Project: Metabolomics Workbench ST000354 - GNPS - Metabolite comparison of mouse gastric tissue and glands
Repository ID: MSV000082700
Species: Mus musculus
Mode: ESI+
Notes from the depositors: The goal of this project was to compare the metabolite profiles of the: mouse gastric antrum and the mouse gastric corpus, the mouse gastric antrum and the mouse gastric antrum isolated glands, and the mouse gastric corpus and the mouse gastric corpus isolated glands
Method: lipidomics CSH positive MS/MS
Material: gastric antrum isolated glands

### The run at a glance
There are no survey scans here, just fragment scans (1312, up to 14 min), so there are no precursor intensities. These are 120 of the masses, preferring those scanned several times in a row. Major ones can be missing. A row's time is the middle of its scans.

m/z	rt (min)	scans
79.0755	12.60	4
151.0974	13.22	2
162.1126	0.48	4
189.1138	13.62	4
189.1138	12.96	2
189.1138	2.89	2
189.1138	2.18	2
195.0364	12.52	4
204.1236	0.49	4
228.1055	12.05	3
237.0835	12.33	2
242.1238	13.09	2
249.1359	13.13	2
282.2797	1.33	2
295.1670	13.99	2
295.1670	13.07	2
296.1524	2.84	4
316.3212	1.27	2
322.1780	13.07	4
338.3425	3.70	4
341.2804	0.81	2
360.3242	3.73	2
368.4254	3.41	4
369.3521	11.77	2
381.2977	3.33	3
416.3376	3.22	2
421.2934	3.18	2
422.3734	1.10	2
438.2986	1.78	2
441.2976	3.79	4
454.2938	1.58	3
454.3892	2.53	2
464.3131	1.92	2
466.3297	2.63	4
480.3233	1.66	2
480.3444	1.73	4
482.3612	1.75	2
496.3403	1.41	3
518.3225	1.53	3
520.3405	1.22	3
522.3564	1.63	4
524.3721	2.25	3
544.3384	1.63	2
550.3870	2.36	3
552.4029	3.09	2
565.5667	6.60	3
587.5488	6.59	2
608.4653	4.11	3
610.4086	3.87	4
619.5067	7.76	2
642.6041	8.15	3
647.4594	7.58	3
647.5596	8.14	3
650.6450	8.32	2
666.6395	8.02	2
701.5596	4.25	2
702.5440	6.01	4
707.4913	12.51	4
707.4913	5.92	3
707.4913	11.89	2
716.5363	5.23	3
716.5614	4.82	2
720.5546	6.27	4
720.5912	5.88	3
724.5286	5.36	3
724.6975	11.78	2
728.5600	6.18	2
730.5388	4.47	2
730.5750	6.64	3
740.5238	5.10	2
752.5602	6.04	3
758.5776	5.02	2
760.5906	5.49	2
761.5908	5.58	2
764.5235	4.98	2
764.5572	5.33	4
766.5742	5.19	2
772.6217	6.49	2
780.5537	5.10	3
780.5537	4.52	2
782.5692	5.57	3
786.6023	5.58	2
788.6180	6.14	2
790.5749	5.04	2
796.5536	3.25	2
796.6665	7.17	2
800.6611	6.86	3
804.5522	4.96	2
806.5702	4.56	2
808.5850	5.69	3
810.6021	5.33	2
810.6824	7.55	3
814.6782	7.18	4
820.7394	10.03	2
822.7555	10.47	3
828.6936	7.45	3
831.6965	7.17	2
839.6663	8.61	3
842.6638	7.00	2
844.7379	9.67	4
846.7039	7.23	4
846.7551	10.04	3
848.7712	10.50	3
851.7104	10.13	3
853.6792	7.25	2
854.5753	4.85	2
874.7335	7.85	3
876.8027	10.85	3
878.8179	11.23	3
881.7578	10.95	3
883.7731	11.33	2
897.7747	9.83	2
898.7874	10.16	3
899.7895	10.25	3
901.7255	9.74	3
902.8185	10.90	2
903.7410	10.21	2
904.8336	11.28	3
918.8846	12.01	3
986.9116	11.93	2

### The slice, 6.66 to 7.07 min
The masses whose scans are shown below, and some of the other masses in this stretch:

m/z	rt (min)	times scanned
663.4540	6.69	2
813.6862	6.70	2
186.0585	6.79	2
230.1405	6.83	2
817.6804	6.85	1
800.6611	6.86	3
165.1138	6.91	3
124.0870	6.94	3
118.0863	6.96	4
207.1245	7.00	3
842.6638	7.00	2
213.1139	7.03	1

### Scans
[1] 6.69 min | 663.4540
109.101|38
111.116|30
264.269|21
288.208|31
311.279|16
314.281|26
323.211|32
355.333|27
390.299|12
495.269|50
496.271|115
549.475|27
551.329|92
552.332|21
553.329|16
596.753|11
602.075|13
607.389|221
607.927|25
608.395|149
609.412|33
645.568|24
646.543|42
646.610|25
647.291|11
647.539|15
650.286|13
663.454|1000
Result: [M+H]+ of C42H63O4P; a weak lead is Tris(2,4-di-tert-butylphenyl)phosphate, CC(C)(C)c1ccc(OP(=O)(Oc2ccc(C(C)(C)C)cc2C(C)(C)C)Oc2ccc(C(C)(C)C)cc2C(C)(C)C)c(C(C)(C)C)c1 or something close to it.
Fragment ions:
  663.454 = precursor
  607.389 = C38H56O4P+ (loss of C4H8)
  551.329 = C34H48O4P+ (loss of C8H16)
  496.271 = C30H41O4P+•
  111.116 = C8H15+
  109.101 = C8H13+
Structure candidates for C42H63O4P [M+H]+, most likely first:
  Tris(2,4-di-tert-butylphenyl)phosphate, CC(C)(C)c1ccc(OP(=O)(Oc2ccc(C(C)(C)C)cc2C(C)(C)C)Oc2ccc(C(C)(C)C)cc2C(C)(C)C)c(C(C)(C)C)c1 (16%)
  something else (84%)

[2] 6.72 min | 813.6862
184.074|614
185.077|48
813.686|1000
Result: C47H94N2O6P+; most likely C47H93N2O6P as [M+H]+. No structure assigned.
Fragment ions:
  813.686 = precursor
  184.074 = C5H15NO4P+

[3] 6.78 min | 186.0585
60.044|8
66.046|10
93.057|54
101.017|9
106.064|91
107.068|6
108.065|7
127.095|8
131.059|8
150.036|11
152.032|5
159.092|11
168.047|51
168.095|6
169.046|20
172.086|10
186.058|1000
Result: C8H12NO2S+; most likely C8H11NO2S as [M+H]+. No structure assigned.
Fragment ions:
  186.058 = precursor
  168.047 = C8H10NOS+ (loss of H2O)
  150.036 = C8H8NS+ (loss of 2 H2O)
  106.064 = C7H8N+ (loss of CH4O2S)
  93.057 = C6H7N+•
  60.044 = C2H6NO+ (loss of C6H6OS)

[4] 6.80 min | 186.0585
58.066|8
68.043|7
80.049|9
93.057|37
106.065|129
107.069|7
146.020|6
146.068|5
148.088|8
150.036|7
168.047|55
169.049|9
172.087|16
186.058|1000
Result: C8H12NO2S+; most likely C8H11NO2S as [M+H]+. No structure assigned. This scan alone may not settle the call.
Fragment ions:
  186.058 = precursor
  168.047 = C8H10NOS+ (loss of H2O)
  150.036 = C8H8NS+ (loss of 2 H2O)
  106.065 = C7H8N+ (loss of CH4O2S)
  93.057 = C6H7N+•
  80.049 = C5H6N+ (loss of C3H6O2S)
  58.066 = C3H8N+ (loss of C5H4O2S)

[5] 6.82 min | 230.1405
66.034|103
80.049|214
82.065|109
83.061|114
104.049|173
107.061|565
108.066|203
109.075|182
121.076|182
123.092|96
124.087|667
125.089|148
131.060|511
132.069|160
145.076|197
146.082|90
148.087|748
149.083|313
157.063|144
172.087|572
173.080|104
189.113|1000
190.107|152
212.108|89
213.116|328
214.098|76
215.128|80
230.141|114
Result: Ion formula C12H16N5+; adduct and structure open.
Fragment ions:
  230.141 = precursor
  189.113 = C10H13N4+ (loss of C2H3N)
  172.087 = C10H10N3+ (loss of C2H6N2)
  157.063 = C9H7N3+•
  148.087 = C8H10N3+ (loss of C4H6N2)
  145.076 = C9H9N2+ (loss of C3H7N3)
  132.069 = C8H8N2+•
  131.060 = C8H7N2+ (loss of C4H9N3)
  124.087 = C6H10N3+ (loss of C6H6N2)
  123.092 = C7H11N2+ (loss of C5H5N3)
  121.076 = C7H9N2+ (loss of C5H7N3)
  109.075 = C6H9N2+ (loss of C6H7N3)
  107.061 = C6H7N2+ (loss of C6H9N3)
  104.049 = C7H6N+ (loss of C5H10N4)
  83.061 = C4H7N2+ (loss of C8H9N3)
  82.065 = C5H8N+ (loss of C7H8N4)
  80.049 = C5H6N+ (loss of C7H10N4)
  66.034 = C4H4N+ (loss of C8H12N4)

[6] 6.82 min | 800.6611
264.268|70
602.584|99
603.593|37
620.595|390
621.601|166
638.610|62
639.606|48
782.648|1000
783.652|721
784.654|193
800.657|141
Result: Lipid HexCer 40:1;O3 (C46H89NO9, [M+H]+); chains and positions are not fixed.
Fragment ions:
  800.657 = precursor
  782.648 = C46H88NO8+ (loss of H2O)
  639.606 = C44H79O2+
  638.610 = C40H80NO4+ (loss of C6H10O5)
  620.595 = C40H78NO3+ (loss of C6H12O6)
  264.268 = C18H34N+

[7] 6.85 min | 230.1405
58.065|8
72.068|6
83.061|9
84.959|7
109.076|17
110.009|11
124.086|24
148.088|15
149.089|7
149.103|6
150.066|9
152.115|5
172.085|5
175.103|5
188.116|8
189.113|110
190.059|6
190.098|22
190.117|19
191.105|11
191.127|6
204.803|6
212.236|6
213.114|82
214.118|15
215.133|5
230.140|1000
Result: Tentative composition C12H16N5+.
Fragment ions:
  230.140 = precursor
  213.114 = C12H13N4+ (loss of NH3)
  189.113 = C10H13N4+ (loss of C2H3N)
  124.086 = C6H10N3+ (loss of C6H6N2)
  109.076 = C6H9N2+ (loss of C6H7N3)
  83.061 = C4H7N2+ (loss of C8H9N3)
  58.065 = C3H8N+ (loss of C9H8N4)

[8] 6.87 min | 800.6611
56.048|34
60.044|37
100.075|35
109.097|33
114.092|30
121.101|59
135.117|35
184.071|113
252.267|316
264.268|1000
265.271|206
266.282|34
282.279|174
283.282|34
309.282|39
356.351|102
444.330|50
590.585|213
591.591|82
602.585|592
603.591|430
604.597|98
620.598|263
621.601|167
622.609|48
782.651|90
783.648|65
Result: C46H90NO9+; most likely C46H89NO9 as [M+H]+. No structure assigned.
Fragment ions:
  782.651 = C46H88NO8+ (loss of H2O)
  620.598 = C40H78NO3+ (loss of C6H12O6)
  602.585 = C40H76NO2+ (loss of C6H14O7)
  590.585 = C39H76NO2+
  444.330 = C24H46NO6+
  356.351 = C22H46NO2+
  282.279 = C18H36NO+
  264.268 = C18H34N+
  121.101 = C9H13+

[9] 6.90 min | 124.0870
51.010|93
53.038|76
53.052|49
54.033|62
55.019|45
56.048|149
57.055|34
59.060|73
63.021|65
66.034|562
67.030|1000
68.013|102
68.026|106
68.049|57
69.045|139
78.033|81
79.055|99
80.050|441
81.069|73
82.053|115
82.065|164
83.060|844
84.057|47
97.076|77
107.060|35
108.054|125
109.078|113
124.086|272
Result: Ion formula C6H10N3+; adduct and structure open. Likely class: Diazines.
Fragment ions:
  124.086 = precursor
  97.076 = C5H9N2+ (loss of HCN)
  83.060 = C4H7N2+ (loss of C2H3N)
  82.065 = C5H8N+ (loss of CH2N2)
  80.050 = C5H6N+ (loss of CH4N2)
  78.033 = C5H4N+ (loss of CH6N2)
  69.045 = C3H5N2+ (loss of C3H5N)
  68.049 = C4H6N+ (loss of C2H4N2)
  67.030 = C3H3N2+ (loss of C3H7N)
  66.034 = C4H4N+ (loss of C2H6N2)
  59.060 = C2H7N2+ (loss of C4H3N)
  54.033 = C3H4N+ (loss of C3H6N2)
  53.038 = C4H5+ (loss of C2H5N3)

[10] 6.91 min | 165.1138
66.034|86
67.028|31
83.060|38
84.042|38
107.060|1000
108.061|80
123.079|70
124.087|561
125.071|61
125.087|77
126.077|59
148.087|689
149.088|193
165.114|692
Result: Ion formula C8H13N4+; adduct and structure open.
Fragment ions:
  165.114 = precursor
  148.087 = C8H10N3+ (loss of NH3)
  124.087 = C6H10N3+ (loss of C2H3N)
  107.060 = C6H7N2+ (loss of C2H6N2)
  66.034 = C4H4N+ (loss of C4H9N3)

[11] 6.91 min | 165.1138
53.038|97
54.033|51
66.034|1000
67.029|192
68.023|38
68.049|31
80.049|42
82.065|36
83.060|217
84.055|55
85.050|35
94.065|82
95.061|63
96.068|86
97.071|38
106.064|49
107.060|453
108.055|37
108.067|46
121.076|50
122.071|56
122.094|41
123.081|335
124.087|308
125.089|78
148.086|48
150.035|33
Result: Ion formula C8H13N4+; adduct and structure open.
Fragment ions:
  148.086 = C8H10N3+ (loss of NH3)
  124.087 = C6H10N3+ (loss of C2H3N)
  122.071 = C6H8N3+ (loss of C2H5N)
  121.076 = C7H9N2+ (loss of CH4N2)
  107.060 = C6H7N2+ (loss of C2H6N2)
  106.064 = C7H8N+ (loss of CH5N3)
  95.061 = C5H7N2+ (loss of C3H6N2)
  94.065 = C6H8N+ (loss of C2H5N3)
  84.055 = C3H6N3+ (loss of C5H7N)
  83.060 = C4H7N2+ (loss of C4H6N2)
  80.049 = C5H6N+ (loss of C3H7N3)
  67.029 = C3H3N2+ (loss of C5H10N2)
  66.034 = C4H4N+ (loss of C4H9N3)
  54.033 = C3H4N+ (loss of C5H9N3)
  53.038 = C4H5+ (loss of C4H8N4)

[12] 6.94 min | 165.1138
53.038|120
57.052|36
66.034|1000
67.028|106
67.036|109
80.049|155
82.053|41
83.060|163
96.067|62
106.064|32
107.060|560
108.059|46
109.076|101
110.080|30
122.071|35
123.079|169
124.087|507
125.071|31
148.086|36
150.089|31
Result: Ion formula C8H13N4+; adduct and structure open.
Fragment ions:
  124.087 = C6H10N3+ (loss of C2H3N)
  123.079 = C6H9N3+•
  109.076 = C6H9N2+ (loss of C2H4N2)
  107.060 = C6H7N2+ (loss of C2H6N2)
  83.060 = C4H7N2+ (loss of C4H6N2)
  80.049 = C5H6N+ (loss of C3H7N3)
  66.034 = C4H4N+ (loss of C4H9N3)
  53.038 = C4H5+ (loss of C4H8N4)

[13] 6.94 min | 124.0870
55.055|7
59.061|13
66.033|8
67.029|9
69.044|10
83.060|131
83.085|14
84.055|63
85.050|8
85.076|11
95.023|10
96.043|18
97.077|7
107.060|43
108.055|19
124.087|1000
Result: Ion formula C6H10N3+; adduct and structure open.
Fragment ions:
  124.087 = precursor
  108.055 = C5H6N3+ (loss of CH4)
  107.060 = C6H7N2+ (loss of NH3)
  85.076 = C4H9N2+ (loss of C2HN)
  84.055 = C3H6N3+ (loss of C3H4)
  83.060 = C4H7N2+ (loss of C2H3N)
  69.044 = C3H5N2+ (loss of C3H5N)
  67.029 = C3H3N2+ (loss of C3H7N)
  66.033 = C4H4N+ (loss of C2H6N2)
  59.061 = C2H7N2+ (loss of C4H3N)
  55.055 = C4H7+ (loss of C2H3N3)

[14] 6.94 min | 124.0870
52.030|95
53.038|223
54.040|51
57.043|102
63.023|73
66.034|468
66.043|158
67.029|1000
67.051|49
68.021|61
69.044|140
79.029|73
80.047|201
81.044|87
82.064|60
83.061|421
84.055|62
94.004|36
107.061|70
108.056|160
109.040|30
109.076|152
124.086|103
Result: Ion formula C6H10N3+; adduct and structure open. Likely class: Diazines.
Fragment ions:
  124.086 = precursor
  108.056 = C5H6N3+ (loss of CH4)
  107.061 = C6H7N2+ (loss of NH3)
  84.055 = C3H6N3+ (loss of C3H4)
  83.061 = C4H7N2+ (loss of C2H3N)
  82.064 = C5H8N+ (loss of CH2N2)
  81.044 = C4H5N2+ (loss of C2H5N)
  79.029 = C4H3N2+ (loss of C2H7N)
  69.044 = C3H5N2+ (loss of C3H5N)
  67.029 = C3H3N2+ (loss of C3H7N)
  66.034 = C4H4N+ (loss of C2H6N2)
  63.023 = C5H3+ (loss of CH7N3)
  53.038 = C4H5+ (loss of C2H5N3)

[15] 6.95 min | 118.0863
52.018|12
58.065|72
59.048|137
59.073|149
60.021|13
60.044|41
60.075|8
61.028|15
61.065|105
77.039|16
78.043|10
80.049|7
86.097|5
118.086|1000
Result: Ion formula C5H12NO2+; adduct and structure open.
Fragment ions:
  118.086 = precursor
  61.065 = C3H9O+ (loss of C2H3NO)
  61.028 = C2H5O2+ (loss of C3H7N)
  60.044 = C2H6NO+ (loss of C3H6O)
  59.048 = C3H7O+ (loss of C2H5NO)
  58.065 = C3H8N+ (loss of C2H4O2)
  52.018 = C3H2N+
Structure candidates for C5H12NO2 [M]+, most likely first:
  methoxycarbonyl(trimethyl)azanium, COC(=O)[N+](C)(C)C (25%)
  C[N+](C)(C)COC=O (in silico) (4%)
  something else (71%)

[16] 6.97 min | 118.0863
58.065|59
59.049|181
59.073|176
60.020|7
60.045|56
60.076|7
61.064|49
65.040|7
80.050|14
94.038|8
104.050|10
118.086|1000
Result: Ion formula C5H12NO2+; adduct and structure open.
Fragment ions:
  118.086 = precursor
  61.064 = C3H9O+ (loss of C2H3NO)
  60.045 = C2H6NO+ (loss of C3H6O)
  59.049 = C3H7O+ (loss of C2H5NO)
  58.065 = C3H8N+ (loss of C2H4O2)
Structure candidates for C5H12NO2 [M]+, most likely first:
  methoxycarbonyl(trimethyl)azanium, COC(=O)[N+](C)(C)C (26%)
  C[N+](C)(C)COC=O (in silico) (4%)
  something else (70%)

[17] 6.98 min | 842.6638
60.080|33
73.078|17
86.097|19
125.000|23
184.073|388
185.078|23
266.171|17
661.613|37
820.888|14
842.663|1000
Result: Lipid: PC 40:2 (C48H92NO8P, [M+H]+).
Fragment ions:
  842.663 = precursor
  661.613 = C43H81O4+ (loss of C5H12NO4P)
  184.073 = C5H15NO4P+
  125.000 = C2H6O4P+
  86.097 = C5H12N+
  60.080 = C3H10N+

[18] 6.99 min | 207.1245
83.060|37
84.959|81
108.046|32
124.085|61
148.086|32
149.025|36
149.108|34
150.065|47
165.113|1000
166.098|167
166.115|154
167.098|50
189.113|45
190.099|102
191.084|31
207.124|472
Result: Tentative composition C10H15N4O+. This scan alone may not settle the call.
Fragment ions:
  207.124 = precursor
  189.113 = C10H13N4+ (loss of H2O)
  166.098 = C8H12N3O+ (loss of C2H3N)
  165.113 = C8H13N4+ (loss of C2H2O)
  150.065 = C7H8N3O+ (loss of C3H7N)

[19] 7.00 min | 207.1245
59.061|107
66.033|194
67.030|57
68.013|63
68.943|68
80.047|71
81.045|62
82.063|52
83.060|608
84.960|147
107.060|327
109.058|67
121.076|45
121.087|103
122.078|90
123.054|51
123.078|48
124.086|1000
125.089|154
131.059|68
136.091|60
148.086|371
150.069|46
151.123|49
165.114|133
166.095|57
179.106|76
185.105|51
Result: C10H15N4O+; most likely C10H14N4O as [M+H]+. No structure assigned. This scan alone may not settle the call.
Fragment ions:
  165.114 = C8H13N4+ (loss of C2H2O)
  151.123 = C9H15N2+ (loss of CN2O)
  148.086 = C8H10N3+ (loss of C2H5NO)
  131.059 = C8H7N2+ (loss of C2H8N2O)
  124.086 = C6H10N3+ (loss of C4H5NO)
  121.076 = C7H9N2+ (loss of C3H6N2O)
  107.060 = C6H7N2+ (loss of C4H8N2O)
  83.060 = C4H7N2+ (loss of C6H8N2O)
  81.045 = C4H5N2+ (loss of C6H10N2O)
  68.013 = C3H2NO+ (loss of C7H13N3)
  66.033 = C4H4N+ (loss of C6H11N3O)
  59.061 = C2H7N2+ (loss of C8H8N2O)

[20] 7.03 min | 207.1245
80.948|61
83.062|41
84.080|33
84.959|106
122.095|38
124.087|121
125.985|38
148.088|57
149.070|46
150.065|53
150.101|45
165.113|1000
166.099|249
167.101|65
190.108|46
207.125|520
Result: Tentative composition C10H15N4O+. This scan alone may not settle the call.
Fragment ions:
  207.125 = precursor
  165.113 = C8H13N4+ (loss of C2H2O)
  150.065 = C7H8N3O+ (loss of C3H7N)
  149.070 = C8H9N2O+ (loss of C2H6N2)
  124.087 = C6H10N3+ (loss of C4H5NO)

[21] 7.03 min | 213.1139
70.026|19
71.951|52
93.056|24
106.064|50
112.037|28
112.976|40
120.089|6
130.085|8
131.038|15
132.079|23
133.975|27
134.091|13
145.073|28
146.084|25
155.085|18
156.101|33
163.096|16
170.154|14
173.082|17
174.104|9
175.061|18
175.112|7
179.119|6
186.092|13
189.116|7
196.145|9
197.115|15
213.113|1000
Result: Tentative composition C12H13N4+. Another ion of the same compound would help confirm this.

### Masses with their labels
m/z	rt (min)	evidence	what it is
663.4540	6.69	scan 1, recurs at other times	tentatively Tris(2,4-di-tert-butylphenyl)phosphate or an isomer, C42H63O4P [M+H]+, usually a lab contaminant (perhaps background, or a peak's tail)
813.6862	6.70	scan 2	probably C47H93N2O6P [M+H]+
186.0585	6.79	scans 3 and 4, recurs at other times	probably C8H11NO2S [M+H]+ (perhaps background, or a peak's tail)
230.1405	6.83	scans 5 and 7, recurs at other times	C12H16N5+ (perhaps background, or a peak's tail)
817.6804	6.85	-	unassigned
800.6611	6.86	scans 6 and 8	HexCer 40:1;O3, C46H89NO9 [M+H]+
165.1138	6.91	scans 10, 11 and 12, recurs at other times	C8H13N4+ (perhaps background, or a peak's tail)
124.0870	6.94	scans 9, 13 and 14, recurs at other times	C6H10N3+ (perhaps background, or a peak's tail)
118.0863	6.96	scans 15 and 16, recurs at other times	C5H12NO2+ (perhaps background, or a peak's tail)
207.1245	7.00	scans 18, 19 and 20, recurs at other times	probably C10H14N4O [M+H]+ (perhaps background, or a peak's tail)
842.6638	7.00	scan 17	PC 40:2, C48H92NO8P [M+H]+
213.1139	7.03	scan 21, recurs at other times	tentatively C12H13N4+ (perhaps background, or a peak's tail)